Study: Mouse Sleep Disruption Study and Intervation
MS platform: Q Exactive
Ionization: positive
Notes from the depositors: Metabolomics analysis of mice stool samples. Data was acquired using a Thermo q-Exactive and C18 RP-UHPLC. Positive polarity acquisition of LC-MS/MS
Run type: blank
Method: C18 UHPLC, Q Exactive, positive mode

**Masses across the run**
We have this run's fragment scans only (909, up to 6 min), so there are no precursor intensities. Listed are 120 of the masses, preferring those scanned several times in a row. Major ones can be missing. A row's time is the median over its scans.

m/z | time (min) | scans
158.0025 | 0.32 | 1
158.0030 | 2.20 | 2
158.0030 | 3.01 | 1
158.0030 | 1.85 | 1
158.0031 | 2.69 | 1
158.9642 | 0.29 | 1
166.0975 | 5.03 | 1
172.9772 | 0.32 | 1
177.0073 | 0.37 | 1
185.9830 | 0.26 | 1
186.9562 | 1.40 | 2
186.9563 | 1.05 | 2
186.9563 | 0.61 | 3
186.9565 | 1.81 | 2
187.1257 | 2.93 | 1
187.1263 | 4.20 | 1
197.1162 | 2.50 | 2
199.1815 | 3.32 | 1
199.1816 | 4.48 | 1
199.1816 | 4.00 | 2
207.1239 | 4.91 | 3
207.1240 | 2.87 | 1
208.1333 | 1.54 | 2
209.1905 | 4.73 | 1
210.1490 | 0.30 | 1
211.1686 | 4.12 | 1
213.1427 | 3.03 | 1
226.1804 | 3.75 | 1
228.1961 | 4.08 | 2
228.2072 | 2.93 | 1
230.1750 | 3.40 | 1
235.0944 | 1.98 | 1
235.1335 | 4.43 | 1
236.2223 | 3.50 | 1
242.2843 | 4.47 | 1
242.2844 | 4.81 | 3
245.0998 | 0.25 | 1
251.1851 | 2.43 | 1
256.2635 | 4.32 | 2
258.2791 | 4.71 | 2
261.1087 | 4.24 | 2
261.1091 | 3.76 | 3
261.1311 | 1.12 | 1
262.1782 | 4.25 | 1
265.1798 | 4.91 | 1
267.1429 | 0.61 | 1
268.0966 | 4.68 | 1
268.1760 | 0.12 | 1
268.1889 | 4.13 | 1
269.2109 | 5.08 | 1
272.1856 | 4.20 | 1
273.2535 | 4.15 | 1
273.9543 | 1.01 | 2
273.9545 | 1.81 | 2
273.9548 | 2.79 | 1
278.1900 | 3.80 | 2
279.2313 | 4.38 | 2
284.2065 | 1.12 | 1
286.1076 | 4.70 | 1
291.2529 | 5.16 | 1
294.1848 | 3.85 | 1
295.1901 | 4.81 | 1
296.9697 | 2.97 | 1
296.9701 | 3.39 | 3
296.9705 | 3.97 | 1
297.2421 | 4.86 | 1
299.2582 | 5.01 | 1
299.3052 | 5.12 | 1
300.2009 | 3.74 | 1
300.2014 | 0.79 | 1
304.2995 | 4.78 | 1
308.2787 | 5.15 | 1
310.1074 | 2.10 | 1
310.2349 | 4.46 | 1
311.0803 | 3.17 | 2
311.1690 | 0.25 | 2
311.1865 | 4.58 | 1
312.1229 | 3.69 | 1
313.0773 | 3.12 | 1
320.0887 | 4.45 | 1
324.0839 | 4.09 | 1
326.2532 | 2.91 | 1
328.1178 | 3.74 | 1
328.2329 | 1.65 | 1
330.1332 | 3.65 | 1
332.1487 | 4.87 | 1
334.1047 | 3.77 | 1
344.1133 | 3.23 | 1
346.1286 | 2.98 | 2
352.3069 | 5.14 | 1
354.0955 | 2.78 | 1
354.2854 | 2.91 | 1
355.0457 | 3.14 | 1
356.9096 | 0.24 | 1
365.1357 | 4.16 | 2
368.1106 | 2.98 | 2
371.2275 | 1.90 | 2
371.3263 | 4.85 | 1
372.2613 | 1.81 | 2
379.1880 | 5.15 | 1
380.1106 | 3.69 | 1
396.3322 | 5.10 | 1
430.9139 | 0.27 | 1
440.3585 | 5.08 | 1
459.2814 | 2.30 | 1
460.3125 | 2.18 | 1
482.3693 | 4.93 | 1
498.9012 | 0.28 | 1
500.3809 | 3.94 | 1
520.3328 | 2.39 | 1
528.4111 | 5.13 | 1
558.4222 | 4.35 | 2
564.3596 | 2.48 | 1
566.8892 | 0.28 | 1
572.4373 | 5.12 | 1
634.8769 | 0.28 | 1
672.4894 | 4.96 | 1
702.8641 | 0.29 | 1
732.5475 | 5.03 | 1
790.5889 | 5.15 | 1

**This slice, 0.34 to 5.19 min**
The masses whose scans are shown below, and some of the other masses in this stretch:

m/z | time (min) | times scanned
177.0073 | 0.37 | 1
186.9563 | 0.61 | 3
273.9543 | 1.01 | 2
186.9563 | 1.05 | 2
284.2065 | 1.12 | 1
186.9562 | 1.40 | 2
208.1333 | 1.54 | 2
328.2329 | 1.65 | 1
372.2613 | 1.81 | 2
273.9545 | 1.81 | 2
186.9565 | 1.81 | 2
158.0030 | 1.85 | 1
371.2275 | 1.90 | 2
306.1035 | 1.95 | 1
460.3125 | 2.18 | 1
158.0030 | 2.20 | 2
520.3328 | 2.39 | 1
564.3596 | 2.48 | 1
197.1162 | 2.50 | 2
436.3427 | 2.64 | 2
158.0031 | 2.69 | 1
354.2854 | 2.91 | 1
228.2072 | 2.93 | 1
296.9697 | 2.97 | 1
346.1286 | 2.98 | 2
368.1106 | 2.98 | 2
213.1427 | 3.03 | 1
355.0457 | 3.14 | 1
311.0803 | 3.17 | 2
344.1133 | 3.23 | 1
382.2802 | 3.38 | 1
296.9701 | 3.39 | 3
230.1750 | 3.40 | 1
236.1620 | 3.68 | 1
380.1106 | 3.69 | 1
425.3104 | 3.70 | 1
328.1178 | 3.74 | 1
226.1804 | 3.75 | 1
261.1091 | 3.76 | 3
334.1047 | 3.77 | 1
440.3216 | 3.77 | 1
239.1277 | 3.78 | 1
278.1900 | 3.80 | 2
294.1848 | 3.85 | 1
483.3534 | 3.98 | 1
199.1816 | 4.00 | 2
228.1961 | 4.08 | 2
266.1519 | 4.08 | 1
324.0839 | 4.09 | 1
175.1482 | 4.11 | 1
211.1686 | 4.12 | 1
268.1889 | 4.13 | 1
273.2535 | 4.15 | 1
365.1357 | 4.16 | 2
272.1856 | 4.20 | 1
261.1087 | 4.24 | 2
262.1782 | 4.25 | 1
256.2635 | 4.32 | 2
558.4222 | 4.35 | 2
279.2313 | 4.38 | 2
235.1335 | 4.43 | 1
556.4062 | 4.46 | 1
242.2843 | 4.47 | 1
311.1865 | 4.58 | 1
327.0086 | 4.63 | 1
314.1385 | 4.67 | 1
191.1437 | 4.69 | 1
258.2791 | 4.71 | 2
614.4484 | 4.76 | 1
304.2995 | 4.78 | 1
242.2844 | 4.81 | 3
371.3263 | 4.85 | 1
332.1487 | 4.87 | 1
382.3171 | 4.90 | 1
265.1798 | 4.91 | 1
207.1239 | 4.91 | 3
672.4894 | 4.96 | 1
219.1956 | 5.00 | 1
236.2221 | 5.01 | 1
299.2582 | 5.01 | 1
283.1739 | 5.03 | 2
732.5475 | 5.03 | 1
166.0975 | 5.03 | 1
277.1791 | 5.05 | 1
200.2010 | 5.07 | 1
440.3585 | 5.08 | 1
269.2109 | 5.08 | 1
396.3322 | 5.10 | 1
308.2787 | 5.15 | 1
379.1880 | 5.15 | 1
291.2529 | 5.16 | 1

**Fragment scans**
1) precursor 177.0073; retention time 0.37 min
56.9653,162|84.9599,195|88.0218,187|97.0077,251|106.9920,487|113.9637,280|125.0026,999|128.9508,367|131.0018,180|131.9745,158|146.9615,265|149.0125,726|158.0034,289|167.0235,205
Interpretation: Reads as iron adduct ion (FeC2H9N4O2+). Confidence 0.91.

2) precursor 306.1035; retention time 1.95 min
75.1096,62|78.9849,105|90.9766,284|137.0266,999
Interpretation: Likely formula C11H20N3O3PS ([M+H]+, ion C11H21N3O3PS+).

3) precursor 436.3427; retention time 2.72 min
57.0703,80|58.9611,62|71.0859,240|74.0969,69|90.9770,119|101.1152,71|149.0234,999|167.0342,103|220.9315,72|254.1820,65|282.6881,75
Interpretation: Likely formula C26H42O4 ([M+NH4]+, ion C26H46NO4+). Confidence 0.90. Likely class: Benzene and substituted derivatives.
Possible structures for C26H42O4 [M+NH4]+ (probability):
- Dinonyl phthalate, CCCCCCCCCOC(=O)c1ccccc1C(=O)OCCCCCCCCC 11%
- Octyl decyl phthalate, CCCCCCCCCCOC(=O)c1ccccc1C(=O)OCCCCCCCC 5%
- 1-O-heptyl 2-O-undecyl benzene-1,2-dicarboxylate, CCCCCCCCCCCOC(=O)c1ccccc1C(=O)OCCCCCCC 4%
- bis(2-ethylheptyl) benzene-1,2-dicarboxylate, CCCCCC(CC)COC(=O)c1ccccc1C(=O)OCC(CC)CCCCC 3%
- not listed 77%
Fragment ions:
- m/z 167.0342 C8H7O4+
- m/z 149.0234 C8H5O3+
- m/z 71.0859 C5H11+
- m/z 57.0703 C4H9+

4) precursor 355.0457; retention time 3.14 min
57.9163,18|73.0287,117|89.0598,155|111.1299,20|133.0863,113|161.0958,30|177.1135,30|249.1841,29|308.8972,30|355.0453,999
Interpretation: Small ions: 133.0863 C6H13O3+, 89.0598 C4H9O2+, 73.0287 C3H5O2+.

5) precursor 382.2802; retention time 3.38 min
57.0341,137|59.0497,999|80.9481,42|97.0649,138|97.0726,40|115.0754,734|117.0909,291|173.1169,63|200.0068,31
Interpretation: Likely formula C18H36O7 ([M+NH4]+, ion C18H40NO7+). Confidence 0.98. Likely class: Organooxygen compounds.
Fragment ions:
- m/z 173.1169 C9H17O3+
- m/z 117.0909 C6H13O2+
- m/z 115.0754 C6H11O2+
- m/z 97.0649 C6H9O+
- m/z 59.0497 C3H7O+
- m/z 57.0341 C3H5O+

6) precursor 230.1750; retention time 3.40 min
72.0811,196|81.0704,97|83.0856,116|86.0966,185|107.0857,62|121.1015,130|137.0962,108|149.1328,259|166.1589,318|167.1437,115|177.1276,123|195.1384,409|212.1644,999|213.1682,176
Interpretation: Likely formula C12H23NO3 ([M+H]+, ion C12H24NO3+). Confidence 0.93.
Possible structures for C12H23NO3 [M+H]+ (probability):
- 12-amino-12-oxododecanoic acid, NC(=O)CCCCCCCCCCC(=O)O (in silico) 21%
- not listed 79%
Fragment ions:
- m/z 212.1644 C12H22NO2+ loss of H2O
- m/z 195.1384 C12H19O2+ loss of H2O + NH3
- m/z 177.1276 C12H17O+ loss of 2 H2O + NH3
- m/z 167.1437 C11H19O+ loss of CH5NO2
- m/z 166.1589 C11H20N+ loss of CH2O2 + H2O
- m/z 149.1328 C11H17+
- m/z 137.0962 C9H13O+
- m/z 121.1015 C9H13+
- m/z 107.0857 C8H11+
- m/z 86.0966 C5H12N+ loss of C7H12O3
- m/z 83.0856 C6H11+ loss of C6H13NO3
- m/z 81.0704 C6H9+ loss of C6H15NO3
- m/z 72.0811 C4H10N+ loss of C8H14O3

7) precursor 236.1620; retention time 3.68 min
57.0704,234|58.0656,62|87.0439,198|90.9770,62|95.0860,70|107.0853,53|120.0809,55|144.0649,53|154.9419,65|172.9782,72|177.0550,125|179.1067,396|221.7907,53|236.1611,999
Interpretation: Small ions: 95.0860 C7H11+, 87.0439 C4H7O2+, 58.0656 C3H8N+, 57.0704 C4H9+.

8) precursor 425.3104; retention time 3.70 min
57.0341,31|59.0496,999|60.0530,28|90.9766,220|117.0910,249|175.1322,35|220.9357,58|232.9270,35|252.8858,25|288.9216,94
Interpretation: C21H44O8, seen as [M+H]+; assigned to PPG (7), CC(O)COC(C)COC(C)COC(C)COC(C)COC(C)COC(C)CO. Confidence 0.94. Likely class: Organooxygen compounds.
Possible structures for C21H44O8 [M+H]+ (probability):
- PPG (7), CC(O)COC(C)COC(C)COC(C)COC(C)COC(C)COC(C)CO 94%
- not listed 6%
Fragment ions:
- m/z 117.0910 C6H13O2+
- m/z 59.0496 C3H7O+

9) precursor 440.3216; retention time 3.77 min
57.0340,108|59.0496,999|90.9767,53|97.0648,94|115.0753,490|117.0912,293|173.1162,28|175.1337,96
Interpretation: Likely formula C21H42O8 ([M+NH4]+, ion C21H46NO8+). Confidence 1.00. Likely class: Organooxygen compounds.
Possible structures for C21H42O8 [M+NH4]+ (probability):
- CC(O)COC(C)COC(C)COC(C)COC(C)COC(C)COCC1CO1 (in silico) 10%
- CC(=O)COC(C)COC(C)COC(C)COC(C)COC(C)COC(C)CO (in silico) 3%
- not listed 87%
Fragment ions:
- m/z 175.1337 C9H19O3+
- m/z 117.0912 C6H13O2+
- m/z 115.0753 C6H11O2+
- m/z 97.0648 C6H9O+
- m/z 59.0496 C3H7O+
- m/z 57.0340 C3H5O+

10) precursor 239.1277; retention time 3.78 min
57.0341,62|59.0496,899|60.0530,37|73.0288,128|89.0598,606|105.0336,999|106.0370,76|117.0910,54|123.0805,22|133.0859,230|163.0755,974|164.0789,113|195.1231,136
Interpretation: Likely formula C13H18O4 ([M+H]+, ion C13H19O4+). Confidence 0.96.
Possible structures for C13H18O4 [M+H]+ (probability):
- 2-[2-(2-methoxyethoxy)ethoxy]-1-phenylethanone, COCCOCCOCC(=O)c1ccccc1 14%
- 1-(2-hydroxypropoxy)propan-2-yl benzoate, CC(O)COCC(C)OC(=O)c1ccccc1 9%
- not listed 77%
Fragment ions:
- m/z 163.0755 C10H11O2+ loss of C3H8O2
- m/z 133.0859 C6H13O3+ loss of C7H6O
- m/z 117.0910 C6H13O2+ loss of C7H6O2
- m/z 105.0336 C7H5O+ loss of C6H14O3
- m/z 89.0598 C4H9O2+ loss of C9H10O2
- m/z 73.0288 C3H5O2+ loss of C10H14O2
- m/z 59.0496 C3H7O+ loss of C10H12O3
- m/z 57.0341 C3H5O+ loss of C10H14O3

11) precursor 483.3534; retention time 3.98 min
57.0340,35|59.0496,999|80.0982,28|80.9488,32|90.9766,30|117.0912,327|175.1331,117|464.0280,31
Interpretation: Likely PPG (8), CC(O)COC(C)COC(C)COC(C)COC(C)COC(C)COC(C)COC(C)CO or a close isomer (C24H50O9, [M+H]+). Confidence 0.75. Likely class: Organooxygen compounds.
Possible structures for C24H50O9 [M+H]+ (probability):
- PPG (8), CC(O)COC(C)COC(C)COC(C)COC(C)COC(C)COC(C)COC(C)CO 41%
- CC(O)COC(C)COC(C)COC(C)COCC(C)OCC(C)OCC(C)OCC(C)O 6%
- not listed 53%
Fragment ions:
- m/z 175.1331 C9H19O3+
- m/z 117.0912 C6H13O2+
- m/z 59.0496 C3H7O+

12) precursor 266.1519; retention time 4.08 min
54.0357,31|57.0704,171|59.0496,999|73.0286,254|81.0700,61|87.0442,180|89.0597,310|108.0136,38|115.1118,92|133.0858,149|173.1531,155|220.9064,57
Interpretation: Likely formula C13H25NO2 ([M+K]+, ion C13H25KNO2+). Another ion of the same compound would help confirm this. Confidence 0.71.
Fragment ions:
- m/z 173.1531 C10H21O2+ loss of C3H4KN
- m/z 115.1118 C7H15O+ loss of C6H10KNO
- m/z 87.0442 C4H7O2+ loss of C9H18KN
- m/z 81.0700 C6H9+ loss of C7H16KNO2
- m/z 73.0286 C3H5O2+ loss of C10H20KN
- m/z 59.0496 C3H7O+
- m/z 57.0704 C4H9+

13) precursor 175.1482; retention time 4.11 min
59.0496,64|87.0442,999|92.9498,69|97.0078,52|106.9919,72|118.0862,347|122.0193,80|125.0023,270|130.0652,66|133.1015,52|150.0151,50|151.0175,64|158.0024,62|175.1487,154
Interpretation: Tentative composition C13H19+. Possibly formed in the source. Much of the strong signal is not assigned to this ion.

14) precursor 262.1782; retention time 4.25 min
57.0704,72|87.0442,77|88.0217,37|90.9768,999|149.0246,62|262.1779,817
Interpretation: Reads as inorganic or metal-containing ion. A better scan would help confirm this. Confidence 0.78.

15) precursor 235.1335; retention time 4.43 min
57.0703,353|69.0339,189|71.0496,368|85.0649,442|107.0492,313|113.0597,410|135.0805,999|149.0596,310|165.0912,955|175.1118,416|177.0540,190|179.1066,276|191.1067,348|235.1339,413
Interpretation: Likely formula C14H18O3 ([M+H]+, ion C14H19O3+). Confidence 0.76.
Fragment ions:
- m/z 235.1339 C14H19O3+ (precursor)
- m/z 191.1067 C12H15O2+ loss of C2H4O
- m/z 179.1066 C11H15O2+ loss of C3H4O
- m/z 177.0540 C10H9O3+ loss of C4H10
- m/z 175.1118 C12H15O+ loss of C2H4O2
- m/z 165.0912 C10H13O2+ loss of C4H6O
- m/z 149.0596 C9H9O2+ loss of C5H10O
- m/z 135.0805 C9H11O+ loss of C5H8O2
- m/z 113.0597 C6H9O2+ loss of C8H10O
- m/z 107.0492 C7H7O+ loss of C7H12O2
- m/z 85.0649 C5H9O+ loss of C9H10O2
- m/z 71.0496 C4H7O+ loss of C10H12O2
- m/z 69.0339 C4H5O+ loss of C10H14O2
- m/z 57.0703 C4H9+ loss of C10H10O3

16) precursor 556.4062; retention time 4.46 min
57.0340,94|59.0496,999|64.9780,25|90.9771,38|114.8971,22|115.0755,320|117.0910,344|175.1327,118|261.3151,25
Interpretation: Likely formula C27H54O10 ([M+NH4]+, ion C27H58NO10+). Confidence 0.95. Likely class: Organooxygen compounds.
Possible structures for C27H54O10 [M+NH4]+ (probability):
- CC(O)COC(C)COC(C)COC(C)COC(C)COC(C)COC(C)COC(C)COCC1CO1 (in silico) 11%
- CC(CO)OCC(C)OCC(C)OCC(C)OCC(C)OCC(C)OCC(C)OCC(C)OCC1CO1 (in silico) 3%
- not listed 86%
Fragment ions:
- m/z 175.1327 C9H19O3+
- m/z 117.0910 C6H13O2+
- m/z 115.0755 C6H11O2+
- m/z 59.0496 C3H7O+
- m/z 57.0340 C3H5O+

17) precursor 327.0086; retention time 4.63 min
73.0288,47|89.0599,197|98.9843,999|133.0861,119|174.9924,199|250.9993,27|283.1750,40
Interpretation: The ion is C9H19Cl3O4P+. Confidence 0.98. Likely class: Organic phosphoric acids and derivatives.
Possible structures for C9H18Cl3O4P [M+H]+ (probability):
- Tris(1-chloro-2-propyl)phosphate, CC(CCl)OP(=O)(OC(C)CCl)OC(C)CCl 28%
- bis(1-chloropropan-2-yl) 2-chloropropyl phosphate, CC(Cl)COP(=O)(OC(C)CCl)OC(C)CCl 5%
- Tris(2-chloropropyl) phosphate, CC(Cl)COP(=O)(OCC(C)Cl)OCC(C)Cl 4%
- not listed 63%

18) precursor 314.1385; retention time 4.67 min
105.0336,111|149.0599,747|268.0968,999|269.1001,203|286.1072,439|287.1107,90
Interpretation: The ion is C18H20NO4+. Confidence 1.00. Likely class: Coumarins and derivatives.
Fragment ions:
- m/z 286.1072 C16H16NO4+ loss of C2H4
- m/z 268.0968 C16H14NO3+ loss of C2H6O
- m/z 149.0599 C9H9O2+ loss of C9H11NO2
- m/z 105.0336 C7H5O+

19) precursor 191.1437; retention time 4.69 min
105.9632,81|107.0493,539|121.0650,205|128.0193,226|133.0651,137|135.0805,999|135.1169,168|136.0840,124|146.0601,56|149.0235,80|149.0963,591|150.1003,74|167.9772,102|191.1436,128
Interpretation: The ion is C13H19O+. Confidence 1.00.
Fragment ions:
- m/z 191.1436 C13H19O+ (precursor)
- m/z 149.0963 C10H13O+ loss of C3H6
- m/z 135.1169 C10H15+ loss of C3H4O
- m/z 135.0805 C9H11O+ loss of C4H8
- m/z 133.0651 C9H9O+ loss of C4H10
- m/z 121.0650 C8H9O+ loss of C5H10
- m/z 107.0493 C7H7O+ loss of C6H12

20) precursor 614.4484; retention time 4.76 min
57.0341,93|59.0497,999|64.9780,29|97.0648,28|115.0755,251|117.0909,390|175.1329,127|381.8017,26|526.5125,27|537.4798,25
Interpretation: Likely formula C30H60O11 ([M+NH4]+, ion C30H64NO11+). Confidence 0.96. Likely class: Organooxygen compounds.
Possible structures for C30H60O11 [M+NH4]+ (probability):
- CC(O)COC(C)COC(C)COC(C)COC(C)COC(C)COC(C)COC(C)COC(C)COCC1CO1 (in silico) 16%
- CC(CO)OCC(C)OCC(C)OCC(C)OCC(C)OCC(C)OCC(C)OCC(C)OCC(C)OCC1CO1 (in silico) 6%
- not listed 78%
Fragment ions:
- m/z 175.1329 C9H19O3+
- m/z 117.0909 C6H13O2+
- m/z 115.0755 C6H11O2+
- m/z 59.0497 C3H7O+
- m/z 57.0341 C3H5O+

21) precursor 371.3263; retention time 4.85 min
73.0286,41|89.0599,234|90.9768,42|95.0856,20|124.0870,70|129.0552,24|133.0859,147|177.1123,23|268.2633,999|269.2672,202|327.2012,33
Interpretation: The ion is C21H43N2O3+. Confidence 0.99.
Fragment ions:
- m/z 268.2633 C17H34NO+ loss of C4H9NO2
- m/z 73.0286 C3H5O2+

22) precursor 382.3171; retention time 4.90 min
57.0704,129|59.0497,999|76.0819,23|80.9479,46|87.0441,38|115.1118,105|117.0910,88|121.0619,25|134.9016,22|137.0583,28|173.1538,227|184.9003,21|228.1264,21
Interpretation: Likely formula C19H40O6 ([M+NH4]+, ion C19H44NO6+). Confidence 0.97. Likely class: Organooxygen compounds.
Possible structures for C19H40O6 [M+NH4]+ (probability):
- 5,8,11,14-tetramethyl-4,7,10,13,16-pentaoxaicosan-2-ol, CCCCOCC(C)OCC(C)OCC(C)OCC(C)OCC(C)O 21%
- CCCCOC(C)COC(C)COC(C)COC(C)COC(C)CO 10%
- CC(C)COC(C)COC(C)COC(C)COC(C)COC(C)CO 6%
- not listed 63%
Fragment ions:
- m/z 173.1538 C10H21O2+
- m/z 117.0910 C6H13O2+
- m/z 115.1118 C7H15O+
- m/z 59.0497 C3H7O+
- m/z 57.0704 C4H9+

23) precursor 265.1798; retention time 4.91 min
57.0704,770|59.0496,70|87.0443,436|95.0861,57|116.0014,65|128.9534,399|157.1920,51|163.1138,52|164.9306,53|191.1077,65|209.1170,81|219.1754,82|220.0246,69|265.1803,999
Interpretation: Likely formula C16H24O3 ([M+H]+, ion C16H25O3+). Confidence 0.94.
Fragment ions:
- m/z 265.1803 C16H25O3+ (precursor)
- m/z 219.1754 C15H23O+ loss of CH2O2
- m/z 209.1170 C12H17O3+ loss of C4H8
- m/z 191.1077 C12H15O2+ loss of C4H10O
- m/z 95.0861 C7H11+ loss of C9H14O3
- m/z 87.0443 C4H7O2+ loss of C12H18O
- m/z 59.0496 C3H7O+
- m/z 57.0704 C4H9+

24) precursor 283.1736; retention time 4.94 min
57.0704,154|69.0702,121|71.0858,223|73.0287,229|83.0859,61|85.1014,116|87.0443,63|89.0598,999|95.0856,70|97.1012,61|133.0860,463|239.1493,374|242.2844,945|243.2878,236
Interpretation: The ion is C12H27O7+. Confidence 1.00. Likely class: Organooxygen compounds. Possibly formed in the source.
Fragment ions:
- m/z 239.1493 C10H23O6+ loss of C2H4O
- m/z 133.0860 C6H13O3+ loss of C6H14O4
- m/z 97.1012 C7H13+
- m/z 95.0856 C7H11+
- m/z 89.0598 C4H9O2+ loss of C8H18O5
- m/z 87.0443 C4H7O2+
- m/z 85.1014 C6H13+ loss of C6H14O7
- m/z 83.0859 C6H11+
- m/z 73.0287 C3H5O2+
- m/z 71.0858 C5H11+
- m/z 69.0702 C5H9+
- m/z 57.0704 C4H9+

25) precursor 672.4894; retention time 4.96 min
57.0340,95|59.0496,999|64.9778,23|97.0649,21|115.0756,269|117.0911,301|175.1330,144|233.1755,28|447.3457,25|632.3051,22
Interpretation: Likely formula C33H66O12 ([M+NH4]+, ion C33H70NO12+). Confidence 0.97. Likely class: Organooxygen compounds.
Possible structures for C33H66O12 [M+NH4]+ (probability):
- CC(O)COC(C)COC(C)COC(C)COC(C)COC(C)COC(C)COC(C)COC(C)COC(C)COCC1CO1 (in silico) 8%
- CC(CO)OCC(C)OCC(C)OCC(C)OCC(C)OCC(C)OCC(C)OCC(C)OCC(C)OCC(C)OCC1CO1 (in silico) 3%
- not listed 89%
Fragment ions:
- m/z 175.1330 C9H19O3+
- m/z 117.0911 C6H13O2+
- m/z 115.0756 C6H11O2+
- m/z 59.0496 C3H7O+
- m/z 57.0340 C3H5O+

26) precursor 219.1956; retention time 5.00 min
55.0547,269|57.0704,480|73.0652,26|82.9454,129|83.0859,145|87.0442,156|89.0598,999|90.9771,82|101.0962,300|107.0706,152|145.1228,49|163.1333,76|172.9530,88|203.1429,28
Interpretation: The ion is C12H27O3+. Confidence 1.00. Likely class: Organooxygen compounds.
Fragment ions:
- m/z 163.1333 C8H19O3+ loss of C4H8
- m/z 145.1228 C8H17O2+ loss of C4H10O
- m/z 107.0706 C4H11O3+ loss of C8H16
- m/z 101.0962 C6H13O+ loss of C6H14O2
- m/z 87.0442 C4H7O2+
- m/z 83.0859 C6H11+
- m/z 57.0704 C4H9+ loss of C8H18O3
- m/z 55.0547 C4H7+

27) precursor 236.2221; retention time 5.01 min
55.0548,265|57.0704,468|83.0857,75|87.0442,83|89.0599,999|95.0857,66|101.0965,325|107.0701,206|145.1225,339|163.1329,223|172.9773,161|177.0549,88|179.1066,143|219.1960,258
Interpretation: Likely 1-[2-(2-butoxyethoxy)ethoxy]butane, CCCCOCCOCCOCCCC (C12H26O3, [M+NH4]+). Confidence 0.74. Likely class: Organooxygen compounds.
Possible structures for C12H26O3 [M+NH4]+ (probability):
- 1-[2-(2-butoxyethoxy)ethoxy]butane, CCCCOCCOCCOCCCC 74%
- not listed 26%
Fragment ions:
- m/z 219.1960 C12H27O3+ loss of NH3
- m/z 163.1329 C8H19O3+ loss of C4H11N
- m/z 107.0701 C4H11O3+ loss of C8H19N
- m/z 101.0965 C6H13O+
- m/z 95.0857 C7H11+
- m/z 87.0442 C4H7O2+
- m/z 83.0857 C6H11+
- m/z 57.0704 C4H9+
- m/z 55.0548 C4H7+

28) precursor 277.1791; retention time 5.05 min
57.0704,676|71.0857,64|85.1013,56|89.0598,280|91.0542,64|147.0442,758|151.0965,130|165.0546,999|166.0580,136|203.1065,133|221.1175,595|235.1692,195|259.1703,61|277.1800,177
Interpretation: The ion is C17H25O3+. Confidence 1.00.
Fragment ions:
- m/z 277.1800 C17H25O3+ (precursor)
- m/z 259.1703 C17H23O2+ loss of H2O
- m/z 235.1692 C15H23O2+ loss of C2H2O
- m/z 221.1175 C13H17O3+ loss of C4H8
- m/z 203.1065 C13H15O2+ loss of C4H10O
- m/z 165.0546 C9H9O3+ loss of C8H16
- m/z 147.0442 C9H7O2+ loss of C8H18O
- m/z 91.0542 C7H7+ loss of C10H18O3
- m/z 85.1013 C6H13+ loss of C11H12O3
- m/z 71.0857 C5H11+
- m/z 57.0704 C4H9+

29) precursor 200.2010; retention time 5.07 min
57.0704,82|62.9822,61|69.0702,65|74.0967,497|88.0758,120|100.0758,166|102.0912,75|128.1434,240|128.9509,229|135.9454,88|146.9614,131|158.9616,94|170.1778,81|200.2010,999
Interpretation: Likely formula C12H25NO ([M+H]+, ion C12H26NO+). Confidence 0.91.
Fragment ions:
- m/z 200.2010 C12H26NO+ (precursor)
- m/z 128.1434 C8H18N+ loss of C4H8O
- m/z 102.0912 C5H12NO+ loss of C7H14
- m/z 100.0758 C5H10NO+ loss of C7H16
- m/z 88.0758 C4H10NO+ loss of C8H16
- m/z 74.0967 C4H12N+ loss of C8H14O
- m/z 69.0702 C5H9+ loss of C7H17NO
- m/z 57.0704 C4H9+ loss of C8H17NO

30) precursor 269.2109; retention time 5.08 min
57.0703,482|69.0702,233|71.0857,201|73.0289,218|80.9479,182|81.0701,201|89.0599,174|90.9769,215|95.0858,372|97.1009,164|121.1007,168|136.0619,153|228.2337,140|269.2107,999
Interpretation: The ion is C16H29O3+. Confidence 0.95.
Fragment ions:
- m/z 269.2107 C16H29O3+ (precursor)
- m/z 121.1007 C9H13+ loss of C7H16O3
- m/z 97.1009 C7H13+ loss of C9H16O3
- m/z 95.0858 C7H11+ loss of C9H18O3
- m/z 81.0701 C6H9+ loss of C10H20O3
- m/z 73.0289 C3H5O2+ loss of C13H24O
- m/z 71.0857 C5H11+ loss of C11H18O3
- m/z 69.0702 C5H9+
- m/z 57.0703 C4H9+

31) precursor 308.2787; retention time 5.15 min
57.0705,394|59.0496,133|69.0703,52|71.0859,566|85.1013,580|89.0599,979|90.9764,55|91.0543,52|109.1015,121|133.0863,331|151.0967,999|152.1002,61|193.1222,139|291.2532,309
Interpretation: Likely formula C16H34O4 ([M+NH4]+, ion C16H38NO4+). Confidence 0.96. Likely class: Organooxygen compounds.
Possible structures for C16H34O4 [M+NH4]+ (probability):
- 2-[2-(2-decoxyethoxy)ethoxy]ethanol, CCCCCCCCCCOCCOCCOCCO 49%
- 2-[2-[2-(8-methylnonoxy)ethoxy]ethoxy]ethanol, CC(C)CCCCCCCOCCOCCOCCO 14%
- 2-[2-[2-(3-methylnonoxy)ethoxy]ethoxy]ethanol, CCCCCCC(C)CCOCCOCCOCCO 6%
- 2-[2-[2-(7-methylnonoxy)ethoxy]ethoxy]ethanol, CCC(C)CCCCCCOCCOCCOCCO 4%
- not listed 27%
Fragment ions:
- m/z 291.2532 C16H35O4+ loss of NH3
- m/z 151.0967 C6H15O4+ loss of C10H23N
- m/z 109.1015 C8H13+
- m/z 91.0543 C7H7+
- m/z 85.1013 C6H13+
- m/z 71.0859 C5H11+
- m/z 69.0703 C5H9+
- m/z 59.0496 C3H7O+
- m/z 57.0705 C4H9+

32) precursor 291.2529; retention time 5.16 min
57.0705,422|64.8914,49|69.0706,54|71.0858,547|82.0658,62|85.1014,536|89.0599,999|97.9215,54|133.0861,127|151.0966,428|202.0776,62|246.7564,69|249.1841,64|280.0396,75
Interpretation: Elutes with scan 31, and together they fit one molecule, C16H34O4, as [M+NH4]+ there and [M+H]+ here. Likely 2-[2-(2-decoxyethoxy)ethoxy]ethanol, CCCCCCCCCCOCCOCCOCCO or a close isomer (C16H34O4, [M+H]+). Confidence 0.72.
Fragment ions:
- m/z 151.0966 C6H15O4+ loss of C10H20
- m/z 85.1014 C6H13+
- m/z 71.0858 C5H11+
- m/z 69.0706 C5H9+
- m/z 57.0705 C4H9+

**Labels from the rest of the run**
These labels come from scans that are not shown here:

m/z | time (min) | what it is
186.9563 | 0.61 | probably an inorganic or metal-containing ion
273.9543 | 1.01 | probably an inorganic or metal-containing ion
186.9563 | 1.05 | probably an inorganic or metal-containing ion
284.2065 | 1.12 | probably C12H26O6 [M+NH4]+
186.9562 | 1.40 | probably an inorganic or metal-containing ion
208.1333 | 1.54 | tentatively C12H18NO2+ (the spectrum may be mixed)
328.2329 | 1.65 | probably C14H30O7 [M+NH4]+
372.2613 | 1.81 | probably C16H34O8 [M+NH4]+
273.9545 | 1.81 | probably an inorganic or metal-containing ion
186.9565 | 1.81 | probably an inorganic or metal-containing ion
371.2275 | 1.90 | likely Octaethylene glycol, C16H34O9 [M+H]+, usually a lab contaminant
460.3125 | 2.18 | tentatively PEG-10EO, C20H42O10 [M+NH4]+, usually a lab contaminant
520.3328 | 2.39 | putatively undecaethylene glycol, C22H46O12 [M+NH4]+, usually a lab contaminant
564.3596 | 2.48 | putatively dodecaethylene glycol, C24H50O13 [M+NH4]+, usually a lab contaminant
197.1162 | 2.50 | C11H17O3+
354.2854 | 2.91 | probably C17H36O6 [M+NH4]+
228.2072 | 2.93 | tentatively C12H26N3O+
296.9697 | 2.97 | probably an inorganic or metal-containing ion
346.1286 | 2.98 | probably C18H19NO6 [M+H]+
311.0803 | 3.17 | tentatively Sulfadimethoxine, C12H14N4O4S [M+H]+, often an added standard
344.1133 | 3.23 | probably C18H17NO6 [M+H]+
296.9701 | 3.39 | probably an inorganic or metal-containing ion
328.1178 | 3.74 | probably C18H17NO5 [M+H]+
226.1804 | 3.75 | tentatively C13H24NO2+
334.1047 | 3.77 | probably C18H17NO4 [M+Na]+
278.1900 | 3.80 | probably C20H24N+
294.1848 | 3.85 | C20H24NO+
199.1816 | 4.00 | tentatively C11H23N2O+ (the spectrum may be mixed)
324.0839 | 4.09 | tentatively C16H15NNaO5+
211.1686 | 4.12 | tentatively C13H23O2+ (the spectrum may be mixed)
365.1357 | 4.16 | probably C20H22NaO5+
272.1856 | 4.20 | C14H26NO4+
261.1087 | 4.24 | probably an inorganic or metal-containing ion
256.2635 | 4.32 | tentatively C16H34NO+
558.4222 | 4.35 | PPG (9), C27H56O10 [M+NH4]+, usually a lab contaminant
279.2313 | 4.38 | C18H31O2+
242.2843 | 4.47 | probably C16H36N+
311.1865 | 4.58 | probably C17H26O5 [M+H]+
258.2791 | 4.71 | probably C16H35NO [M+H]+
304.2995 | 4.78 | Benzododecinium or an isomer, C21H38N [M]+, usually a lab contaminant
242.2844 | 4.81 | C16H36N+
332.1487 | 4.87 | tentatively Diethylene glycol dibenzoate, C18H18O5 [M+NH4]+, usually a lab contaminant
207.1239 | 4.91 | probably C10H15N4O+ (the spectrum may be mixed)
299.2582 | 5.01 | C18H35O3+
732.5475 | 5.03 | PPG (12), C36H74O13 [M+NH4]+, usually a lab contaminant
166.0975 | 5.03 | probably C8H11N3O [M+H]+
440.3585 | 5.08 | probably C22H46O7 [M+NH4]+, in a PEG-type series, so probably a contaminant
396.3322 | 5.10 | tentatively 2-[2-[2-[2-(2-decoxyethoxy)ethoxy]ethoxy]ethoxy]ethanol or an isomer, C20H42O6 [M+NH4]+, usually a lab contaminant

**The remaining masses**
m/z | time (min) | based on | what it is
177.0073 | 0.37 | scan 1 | probably an iron adduct ion
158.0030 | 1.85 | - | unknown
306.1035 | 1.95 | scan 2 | probably C11H20N3O3PS [M+H]+
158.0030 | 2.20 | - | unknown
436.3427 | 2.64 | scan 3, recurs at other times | probably C26H42O4 [M+NH4]+ (perhaps background, or a peak's tail)
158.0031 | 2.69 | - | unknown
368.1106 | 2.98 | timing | probably [M+Na]+ of the molecule that gives 346.1286 (C18H19NO6)
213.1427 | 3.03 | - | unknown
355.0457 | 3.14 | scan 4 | unknown
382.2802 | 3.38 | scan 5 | probably C18H36O7 [M+NH4]+
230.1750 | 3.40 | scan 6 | probably C12H23NO3 [M+H]+
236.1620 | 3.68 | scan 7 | unknown
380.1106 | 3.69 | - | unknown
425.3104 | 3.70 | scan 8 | PPG (7), C21H44O8 [M+H]+, usually a lab contaminant
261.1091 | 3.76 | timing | probably [M+Na]+ of the molecule that gives 239.1277 (C13H18O4)
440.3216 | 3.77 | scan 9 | probably C21H42O8 [M+NH4]+
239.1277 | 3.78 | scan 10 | probably C13H18O4 [M+H]+
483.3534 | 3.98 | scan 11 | likely PPG (8) or an isomer, C24H50O9 [M+H]+, usually a lab contaminant
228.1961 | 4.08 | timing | probably [M+H]+ of the molecule that gives 266.1519 (C13H25NO2)
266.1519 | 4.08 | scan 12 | probably C13H25NO2 [M+K]+
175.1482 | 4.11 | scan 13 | tentatively C13H19+ (the spectrum may be mixed)
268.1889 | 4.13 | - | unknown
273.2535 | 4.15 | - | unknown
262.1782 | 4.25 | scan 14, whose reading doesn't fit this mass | unknown
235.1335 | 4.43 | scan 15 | probably C14H18O3 [M+H]+
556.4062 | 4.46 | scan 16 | probably C27H54O10 [M+NH4]+
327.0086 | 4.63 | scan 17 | C9H19Cl3O4P+
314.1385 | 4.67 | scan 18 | C18H20NO4+
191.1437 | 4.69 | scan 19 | C13H19O+
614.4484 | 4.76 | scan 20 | probably C30H60O11 [M+NH4]+
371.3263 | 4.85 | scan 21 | C21H43N2O3+
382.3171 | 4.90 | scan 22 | probably C19H40O6 [M+NH4]+
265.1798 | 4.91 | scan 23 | probably C16H24O3 [M+H]+
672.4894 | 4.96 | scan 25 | probably C33H66O12 [M+NH4]+
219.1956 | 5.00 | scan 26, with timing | probably [M+H]+ of the molecule that gives 236.2221 (likely 1-[2-(2-butoxyethoxy)ethoxy]butane), usually a lab contaminant
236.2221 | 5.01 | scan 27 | likely 1-[2-(2-butoxyethoxy)ethoxy]butane, C12H26O3 [M+NH4]+, usually a lab contaminant
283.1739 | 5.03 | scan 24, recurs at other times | C12H27O7+ (perhaps background, or a peak's tail)
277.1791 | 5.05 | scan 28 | C17H25O3+
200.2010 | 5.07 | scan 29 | probably C12H25NO [M+H]+
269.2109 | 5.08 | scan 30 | C16H29O3+
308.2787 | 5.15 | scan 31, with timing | probably [M+NH4]+ of the molecule that gives 291.2529 (likely 2-[2-(2-decoxyethoxy)ethoxy]ethanol or an isomer), usually a lab contaminant
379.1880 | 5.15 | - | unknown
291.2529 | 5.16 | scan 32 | likely 2-[2-(2-decoxyethoxy)ethoxy]ethanol or an isomer, C16H34O4 [M+H]+, usually a lab contaminant

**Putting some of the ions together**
- At 2.98 min, 2 masses probably come from one molecule, C18H19NO6: 346.1286 [M+H]+ and 368.1106 [M+Na]+.
- At 3.78 min, 2 masses probably come from one molecule, C13H18O4: 239.1277 [M+H]+ and 261.1091 [M+Na]+.
- At 4.08 min, 2 masses probably come from one molecule, C13H25NO2: 266.1519 [M+K]+ and 228.1961 [M+H]+.
- At 5.01 min, 2 masses probably come from one molecule, likely 1-[2-(2-butoxyethoxy)ethoxy]butane (C12H26O3), usually a lab contaminant: 236.2221 [M+NH4]+ and 219.1956 [M+H]+.
- At 5.16 min, 2 masses probably come from one molecule, likely 2-[2-(2-decoxyethoxy)ethoxy]ethanol or an isomer (C16H34O4), usually a lab contaminant: 291.2529 [M+H]+ and 308.2787 [M+NH4]+.